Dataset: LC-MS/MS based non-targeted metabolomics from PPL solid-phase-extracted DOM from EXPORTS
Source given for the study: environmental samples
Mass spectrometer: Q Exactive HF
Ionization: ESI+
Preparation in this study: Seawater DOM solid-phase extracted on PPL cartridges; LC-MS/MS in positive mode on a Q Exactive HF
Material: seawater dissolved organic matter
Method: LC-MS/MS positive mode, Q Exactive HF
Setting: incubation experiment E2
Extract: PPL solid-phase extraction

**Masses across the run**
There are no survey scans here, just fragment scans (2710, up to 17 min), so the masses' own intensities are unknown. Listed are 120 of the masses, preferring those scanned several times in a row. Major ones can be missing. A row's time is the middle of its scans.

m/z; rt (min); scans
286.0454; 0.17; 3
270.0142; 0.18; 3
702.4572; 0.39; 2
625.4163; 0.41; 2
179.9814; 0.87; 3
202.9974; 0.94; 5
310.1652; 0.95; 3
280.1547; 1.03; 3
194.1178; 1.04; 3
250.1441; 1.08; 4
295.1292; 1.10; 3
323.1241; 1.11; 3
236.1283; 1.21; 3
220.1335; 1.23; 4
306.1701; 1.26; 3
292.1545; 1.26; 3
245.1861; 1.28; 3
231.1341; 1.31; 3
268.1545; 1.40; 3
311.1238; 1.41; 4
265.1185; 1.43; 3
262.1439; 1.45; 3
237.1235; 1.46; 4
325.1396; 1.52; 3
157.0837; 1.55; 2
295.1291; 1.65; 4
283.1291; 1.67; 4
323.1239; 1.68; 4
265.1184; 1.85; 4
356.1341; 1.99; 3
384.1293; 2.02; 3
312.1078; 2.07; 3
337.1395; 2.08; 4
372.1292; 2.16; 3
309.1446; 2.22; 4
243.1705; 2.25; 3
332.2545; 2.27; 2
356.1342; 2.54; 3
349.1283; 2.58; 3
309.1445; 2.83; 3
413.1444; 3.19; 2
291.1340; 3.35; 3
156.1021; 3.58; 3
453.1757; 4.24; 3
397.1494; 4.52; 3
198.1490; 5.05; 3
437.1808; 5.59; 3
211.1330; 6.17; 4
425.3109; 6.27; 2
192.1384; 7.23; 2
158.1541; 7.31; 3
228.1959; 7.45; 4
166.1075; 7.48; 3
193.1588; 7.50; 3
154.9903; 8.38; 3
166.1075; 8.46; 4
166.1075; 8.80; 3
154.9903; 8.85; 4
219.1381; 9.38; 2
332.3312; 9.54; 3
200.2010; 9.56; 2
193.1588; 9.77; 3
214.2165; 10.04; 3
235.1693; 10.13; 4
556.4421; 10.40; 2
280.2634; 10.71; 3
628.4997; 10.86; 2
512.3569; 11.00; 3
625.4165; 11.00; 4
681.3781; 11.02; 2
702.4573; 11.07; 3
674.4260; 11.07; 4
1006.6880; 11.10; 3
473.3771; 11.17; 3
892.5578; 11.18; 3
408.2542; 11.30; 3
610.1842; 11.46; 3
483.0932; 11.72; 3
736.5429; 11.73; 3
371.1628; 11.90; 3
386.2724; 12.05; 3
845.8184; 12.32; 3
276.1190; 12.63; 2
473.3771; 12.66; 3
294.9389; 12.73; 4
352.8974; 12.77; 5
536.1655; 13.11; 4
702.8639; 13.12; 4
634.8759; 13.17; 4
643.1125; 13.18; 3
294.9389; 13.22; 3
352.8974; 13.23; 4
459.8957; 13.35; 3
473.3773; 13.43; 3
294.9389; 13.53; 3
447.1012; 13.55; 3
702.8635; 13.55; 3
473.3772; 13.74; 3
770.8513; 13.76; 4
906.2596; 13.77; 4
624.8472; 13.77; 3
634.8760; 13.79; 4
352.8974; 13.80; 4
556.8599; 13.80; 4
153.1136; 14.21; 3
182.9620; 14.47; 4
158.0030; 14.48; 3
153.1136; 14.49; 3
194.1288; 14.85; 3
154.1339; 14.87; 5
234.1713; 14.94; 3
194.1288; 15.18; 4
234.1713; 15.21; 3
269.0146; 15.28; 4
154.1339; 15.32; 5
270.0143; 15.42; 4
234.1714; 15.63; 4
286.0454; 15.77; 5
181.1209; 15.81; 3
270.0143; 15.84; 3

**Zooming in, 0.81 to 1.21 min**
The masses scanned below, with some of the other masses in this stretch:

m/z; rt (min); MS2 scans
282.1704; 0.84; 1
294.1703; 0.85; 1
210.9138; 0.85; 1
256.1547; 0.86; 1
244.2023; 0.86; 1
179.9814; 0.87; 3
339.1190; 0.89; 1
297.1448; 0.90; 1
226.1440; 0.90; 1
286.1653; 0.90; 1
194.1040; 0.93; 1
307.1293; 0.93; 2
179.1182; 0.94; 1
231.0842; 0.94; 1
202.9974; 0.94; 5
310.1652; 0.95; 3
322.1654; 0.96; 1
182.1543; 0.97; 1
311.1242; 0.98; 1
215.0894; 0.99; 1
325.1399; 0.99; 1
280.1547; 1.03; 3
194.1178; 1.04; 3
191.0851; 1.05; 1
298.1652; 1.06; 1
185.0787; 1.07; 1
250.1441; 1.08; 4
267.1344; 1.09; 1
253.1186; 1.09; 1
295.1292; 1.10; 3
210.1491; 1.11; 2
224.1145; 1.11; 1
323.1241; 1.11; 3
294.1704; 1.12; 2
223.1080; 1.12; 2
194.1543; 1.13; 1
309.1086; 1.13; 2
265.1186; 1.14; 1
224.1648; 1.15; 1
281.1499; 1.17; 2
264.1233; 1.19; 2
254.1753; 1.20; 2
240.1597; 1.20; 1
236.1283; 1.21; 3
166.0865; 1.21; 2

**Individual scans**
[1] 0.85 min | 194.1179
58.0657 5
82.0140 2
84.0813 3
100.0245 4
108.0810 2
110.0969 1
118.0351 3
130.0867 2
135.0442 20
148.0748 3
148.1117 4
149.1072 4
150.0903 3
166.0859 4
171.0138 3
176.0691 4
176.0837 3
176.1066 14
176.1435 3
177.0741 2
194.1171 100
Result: Ion formula probably C11H16NO2+. Estimated probability 0.81.
Peak formulas, by exact mass:
58.0657 C3H8N+
84.0813 C5H10N+
108.0810 C7H10N+ (loss of C4H6O2)
110.0969 C7H12N+ (loss of C4H4O2)
130.0867 C6H12NO2+ (loss of C5H4)
135.0442 C8H7O2+ (loss of C3H9N)
148.1117 C10H14N+ (loss of CH2O2)
166.0859 C9H12NO2+ (loss of C2H4)
176.0837 C11H12O2+•
176.1066 C11H14NO+ (loss of H2O)
194.1171 C11H16NO2+ precursor

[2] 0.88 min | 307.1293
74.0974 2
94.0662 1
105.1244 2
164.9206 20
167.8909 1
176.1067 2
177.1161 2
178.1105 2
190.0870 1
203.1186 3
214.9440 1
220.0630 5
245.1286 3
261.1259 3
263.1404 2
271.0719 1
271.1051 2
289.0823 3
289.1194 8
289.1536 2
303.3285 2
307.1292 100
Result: Ion formula probably C15H19N2O5+.

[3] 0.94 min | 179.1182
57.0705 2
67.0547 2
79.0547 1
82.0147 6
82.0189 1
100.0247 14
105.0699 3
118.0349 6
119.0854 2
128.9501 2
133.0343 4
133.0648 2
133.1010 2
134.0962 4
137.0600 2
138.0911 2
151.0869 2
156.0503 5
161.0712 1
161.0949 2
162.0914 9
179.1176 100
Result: Ion formula probably C10H15N2O+. Another ion of the same compound would help confirm this.

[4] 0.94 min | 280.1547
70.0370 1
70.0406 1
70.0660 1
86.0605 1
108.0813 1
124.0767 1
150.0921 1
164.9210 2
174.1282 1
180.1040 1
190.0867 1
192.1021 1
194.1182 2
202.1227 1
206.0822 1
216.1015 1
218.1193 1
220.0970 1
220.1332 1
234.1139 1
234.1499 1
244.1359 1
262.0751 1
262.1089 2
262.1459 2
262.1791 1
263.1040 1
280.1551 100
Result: Ion formula C15H22NO4+; adduct and structure open. A better scan would help confirm this. Estimated probability 0.90.
Peak formulas, by exact mass:
70.0660 C4H8N+
86.0605 C4H8NO+
108.0813 C7H10N+
124.0767 C7H10NO+
150.0921 C9H12NO+
174.1282 C12H16N+
190.0867 C11H12NO2+ (loss of C4H10O2)
192.1021 C11H14NO2+ (loss of C4H8O2)
194.1182 C11H16NO2+ (loss of C4H6O2)
202.1227 C13H16NO+ (loss of C2H6O3)
206.0822 C11H12NO3+ (loss of C4H10O)
220.0970 C12H14NO3+ (loss of C3H8O)
220.1332 C13H18NO2+ (loss of C2H4O2)
234.1139 C13H16NO3+ (loss of C2H6O)
234.1499 C14H20NO2+ (loss of CH2O2)
280.1551 C15H22NO4+ precursor

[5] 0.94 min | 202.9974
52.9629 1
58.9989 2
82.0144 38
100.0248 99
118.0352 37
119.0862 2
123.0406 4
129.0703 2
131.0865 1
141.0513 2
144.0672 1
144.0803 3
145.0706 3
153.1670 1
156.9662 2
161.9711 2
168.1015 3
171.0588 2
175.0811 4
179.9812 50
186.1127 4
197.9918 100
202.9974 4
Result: Likely magnesium adduct ion: MgC4H7N2O4S+. Estimated probability 0.50.

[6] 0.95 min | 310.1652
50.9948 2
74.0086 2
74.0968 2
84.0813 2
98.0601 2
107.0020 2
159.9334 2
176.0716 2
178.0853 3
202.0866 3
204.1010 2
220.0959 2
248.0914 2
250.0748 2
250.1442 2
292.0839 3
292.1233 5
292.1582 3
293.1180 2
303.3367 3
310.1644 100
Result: Ion formula probably C16H24NO5+. A better scan would help confirm this.

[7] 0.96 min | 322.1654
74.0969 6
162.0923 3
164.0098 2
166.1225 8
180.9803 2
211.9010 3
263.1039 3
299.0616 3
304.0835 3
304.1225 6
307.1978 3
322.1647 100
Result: Ion formula probably C17H24NO5+. A better scan would help confirm this.

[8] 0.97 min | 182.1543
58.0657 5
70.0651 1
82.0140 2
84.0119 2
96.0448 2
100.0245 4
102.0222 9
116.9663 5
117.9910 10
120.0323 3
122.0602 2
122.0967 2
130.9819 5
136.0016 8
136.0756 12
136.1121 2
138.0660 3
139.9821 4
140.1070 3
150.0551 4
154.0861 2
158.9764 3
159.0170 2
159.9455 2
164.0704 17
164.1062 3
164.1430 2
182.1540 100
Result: Losses from the precursor: C3H6 to 140.1070, C2H6O to 136.1121. By mass alone: 140.1070 C8H14NO+, 136.1121 C9H14N+, 122.0967 C8H12N+, 96.0448 C5H6NO+, 70.0651 C4H8N+, 58.0657 C3H8N+.

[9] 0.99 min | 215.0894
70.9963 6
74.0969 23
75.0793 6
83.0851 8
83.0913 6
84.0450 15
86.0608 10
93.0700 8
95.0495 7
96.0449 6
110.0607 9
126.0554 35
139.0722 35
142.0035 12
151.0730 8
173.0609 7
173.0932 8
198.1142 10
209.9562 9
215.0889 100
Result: Losses from the precursor: CH2O2 + H2O to 151.0730. By mass alone: 110.0607 C6H8NO+, 96.0449 C5H6NO+, 86.0608 C4H8NO+, 84.0450 C4H6NO+. Commonly read as 84.0450 (glutamate or glutamine fragment), though other structures fit.

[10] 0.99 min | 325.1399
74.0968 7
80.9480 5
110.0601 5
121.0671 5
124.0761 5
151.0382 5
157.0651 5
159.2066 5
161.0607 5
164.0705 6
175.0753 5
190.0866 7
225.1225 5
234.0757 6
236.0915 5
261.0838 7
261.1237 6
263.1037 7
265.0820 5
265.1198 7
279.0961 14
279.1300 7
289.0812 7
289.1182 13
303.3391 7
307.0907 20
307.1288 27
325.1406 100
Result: Ion formula C15H21N2O6+; adduct and structure open. A better scan would help confirm this.

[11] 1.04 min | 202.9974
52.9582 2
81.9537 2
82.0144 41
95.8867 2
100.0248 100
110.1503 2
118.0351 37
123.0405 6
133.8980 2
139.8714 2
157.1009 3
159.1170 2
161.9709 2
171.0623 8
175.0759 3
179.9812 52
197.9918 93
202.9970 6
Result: Likely magnesium adduct ion: MgC4H7N2O4S+. Estimated probability 0.50.

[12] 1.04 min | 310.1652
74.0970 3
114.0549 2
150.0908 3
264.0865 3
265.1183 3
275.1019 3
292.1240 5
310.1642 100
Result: Ion formula C16H24NO5+; adduct and structure open. Another ion of the same compound would help confirm this.

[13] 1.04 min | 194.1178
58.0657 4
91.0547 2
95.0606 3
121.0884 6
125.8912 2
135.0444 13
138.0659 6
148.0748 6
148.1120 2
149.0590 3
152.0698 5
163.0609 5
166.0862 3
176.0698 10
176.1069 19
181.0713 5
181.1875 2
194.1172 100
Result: Ion formula C11H16NO2+; adduct and structure open. A better scan would help confirm this. Estimated probability 0.97.
Peak formulas, by exact mass:
58.0657 C3H8N+
91.0547 C7H7+
121.0884 C8H11N+•
135.0444 C8H7O2+ (loss of C3H9N)
148.1120 C10H14N+ (loss of CH2O2)
166.0862 C9H12NO2+ (loss of C2H4)
176.1069 C11H14NO+ (loss of H2O)
194.1172 C11H16NO2+ precursor

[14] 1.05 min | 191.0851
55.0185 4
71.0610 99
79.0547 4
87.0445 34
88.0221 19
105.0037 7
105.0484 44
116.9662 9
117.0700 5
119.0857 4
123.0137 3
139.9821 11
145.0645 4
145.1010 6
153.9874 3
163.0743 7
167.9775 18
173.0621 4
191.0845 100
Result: Likely formula C7H14N2O2S ([M+H]+, ion C7H15N2O2S+). Estimated probability 0.76.
Peak formulas, by exact mass:
71.0610 C3H7N2+
87.0445 C4H7O2+
88.0221 C3H6NS+
105.0484 C3H9N2S+ (loss of C4H6O2)
191.0845 C7H15N2O2S+ precursor

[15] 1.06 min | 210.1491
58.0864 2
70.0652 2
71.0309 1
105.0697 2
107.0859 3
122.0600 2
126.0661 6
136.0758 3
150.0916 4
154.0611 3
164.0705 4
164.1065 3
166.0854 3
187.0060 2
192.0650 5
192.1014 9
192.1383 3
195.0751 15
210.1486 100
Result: Ion formula probably C12H20NO2+.

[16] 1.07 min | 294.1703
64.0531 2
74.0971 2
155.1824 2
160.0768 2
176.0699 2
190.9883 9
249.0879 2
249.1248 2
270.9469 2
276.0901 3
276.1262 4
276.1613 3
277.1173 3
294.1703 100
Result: Ion formula probably C16H24NO4+. A better scan would help confirm this.

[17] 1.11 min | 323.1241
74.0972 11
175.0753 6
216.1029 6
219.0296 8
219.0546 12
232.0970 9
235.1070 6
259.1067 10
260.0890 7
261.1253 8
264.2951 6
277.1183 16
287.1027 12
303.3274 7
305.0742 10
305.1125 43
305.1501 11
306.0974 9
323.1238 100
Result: Ion formula C15H19N2O6+; adduct and structure open.

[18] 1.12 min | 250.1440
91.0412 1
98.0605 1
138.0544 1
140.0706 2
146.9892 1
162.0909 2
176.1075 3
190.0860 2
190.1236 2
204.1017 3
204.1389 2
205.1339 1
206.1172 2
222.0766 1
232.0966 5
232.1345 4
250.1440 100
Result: Ion formula C14H20NO3+; adduct and structure open. Estimated probability 1.00.
Peak formulas, by exact mass:
91.0412 C6H5N+•
98.0605 C5H8NO+
138.0544 C7H8NO2+
140.0706 C7H10NO2+
162.0909 C10H12NO+ (loss of C4H8O2)
176.1075 C11H14NO+ (loss of C3H6O2)
190.0860 C11H12NO2+ (loss of C3H8O)
190.1236 C12H16NO+ (loss of C2H4O2)
204.1017 C12H14NO2+ (loss of C2H6O)
204.1389 C13H18NO+ (loss of CH2O2)
206.1172 C12H16NO2+ (loss of C2H4O)
232.1345 C14H18NO2+ (loss of H2O)
250.1440 C14H20NO3+ precursor

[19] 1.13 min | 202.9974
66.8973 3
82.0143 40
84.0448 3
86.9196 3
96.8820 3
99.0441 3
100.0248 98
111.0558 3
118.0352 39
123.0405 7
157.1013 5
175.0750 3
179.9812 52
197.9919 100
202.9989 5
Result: Likely magnesium adduct ion: MgC4H7N2O4S+. Estimated probability 0.50.

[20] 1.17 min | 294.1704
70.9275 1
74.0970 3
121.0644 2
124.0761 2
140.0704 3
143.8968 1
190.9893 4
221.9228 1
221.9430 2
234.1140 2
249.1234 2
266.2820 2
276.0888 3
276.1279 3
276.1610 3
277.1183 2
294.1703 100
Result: Ion formula C16H24NO4+; adduct and structure open. A better scan would help confirm this.

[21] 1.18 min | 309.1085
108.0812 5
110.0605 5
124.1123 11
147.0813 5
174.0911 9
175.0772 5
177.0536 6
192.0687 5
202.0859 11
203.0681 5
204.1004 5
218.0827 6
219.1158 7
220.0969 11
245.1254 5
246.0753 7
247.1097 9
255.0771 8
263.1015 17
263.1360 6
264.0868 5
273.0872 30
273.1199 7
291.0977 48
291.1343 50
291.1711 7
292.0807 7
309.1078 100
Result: Likely formula C14H16N2O6 ([M+H]+, ion C14H17N2O6+). Estimated probability 0.75.
Peak formulas, by exact mass:
108.0812 C7H10N+
110.0605 C6H8NO+
124.1123 C8H14N+
147.0813 C10H11O+
174.0911 C11H12NO+
202.0859 C12H12NO2+
218.0827 C12H12NO3+ (loss of C2H5NO3)
220.0969 C12H14NO3+ (loss of C2H3NO3)
255.0771 C14H11N2O3+ (loss of 3 H2O)
264.0868 C13H14NO5+ (loss of CH3NO)
273.0872 C14H13N2O4+ (loss of 2 H2O)
291.0977 C14H15N2O5+ (loss of H2O)
309.1078 C14H17N2O6+ precursor
Chance of each structure for C14H16N2O6 [M+H]+:
Indicaxanthin, O=C([O-])C1=CC(=CC=[N+]2CCCC2C(=O)O)CC(C(=O)O)N1: 0.15
O=CNC1=C(O)CC2C(=O)C(C(=O)O)C(O)N(C3CC3)C2=C1: 0.03
other: 0.82

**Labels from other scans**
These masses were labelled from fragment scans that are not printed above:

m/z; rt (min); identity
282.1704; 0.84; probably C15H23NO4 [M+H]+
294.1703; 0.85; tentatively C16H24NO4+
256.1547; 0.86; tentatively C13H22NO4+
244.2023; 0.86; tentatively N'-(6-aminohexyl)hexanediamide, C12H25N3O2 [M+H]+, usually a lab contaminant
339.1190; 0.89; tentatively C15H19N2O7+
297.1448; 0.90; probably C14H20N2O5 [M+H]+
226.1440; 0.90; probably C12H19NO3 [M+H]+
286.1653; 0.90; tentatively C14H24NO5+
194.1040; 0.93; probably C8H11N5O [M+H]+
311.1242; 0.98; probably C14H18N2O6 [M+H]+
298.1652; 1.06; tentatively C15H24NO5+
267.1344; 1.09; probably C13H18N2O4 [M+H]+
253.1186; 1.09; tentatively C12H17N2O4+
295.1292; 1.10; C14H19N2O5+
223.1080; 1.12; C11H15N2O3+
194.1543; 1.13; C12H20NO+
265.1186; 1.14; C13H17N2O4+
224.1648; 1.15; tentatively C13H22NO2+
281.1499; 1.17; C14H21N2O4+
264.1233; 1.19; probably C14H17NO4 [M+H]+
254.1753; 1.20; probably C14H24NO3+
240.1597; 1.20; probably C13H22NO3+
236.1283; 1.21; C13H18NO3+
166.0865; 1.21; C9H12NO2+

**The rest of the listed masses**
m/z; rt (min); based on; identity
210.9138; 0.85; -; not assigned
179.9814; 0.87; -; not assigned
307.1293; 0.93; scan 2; tentatively C15H19N2O5+
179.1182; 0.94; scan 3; tentatively C10H15N2O+
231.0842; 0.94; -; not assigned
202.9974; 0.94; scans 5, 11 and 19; probably a magnesium adduct ion
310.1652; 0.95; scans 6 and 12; tentatively C16H24NO5+
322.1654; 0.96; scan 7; tentatively C17H24NO5+
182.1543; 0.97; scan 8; not assigned
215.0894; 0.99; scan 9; not assigned
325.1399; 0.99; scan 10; probably C15H21N2O6+
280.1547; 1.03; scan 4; probably C15H22NO4+
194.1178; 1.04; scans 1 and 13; tentatively C11H16NO2+
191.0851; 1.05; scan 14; probably C7H14N2O2S [M+H]+
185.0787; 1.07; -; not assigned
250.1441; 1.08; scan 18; C14H20NO3+
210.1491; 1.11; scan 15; tentatively C12H20NO2+
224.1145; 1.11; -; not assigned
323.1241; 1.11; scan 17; probably C15H19N2O6+
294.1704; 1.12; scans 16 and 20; tentatively C16H24NO4+
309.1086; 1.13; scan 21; probably C14H16N2O6 [M+H]+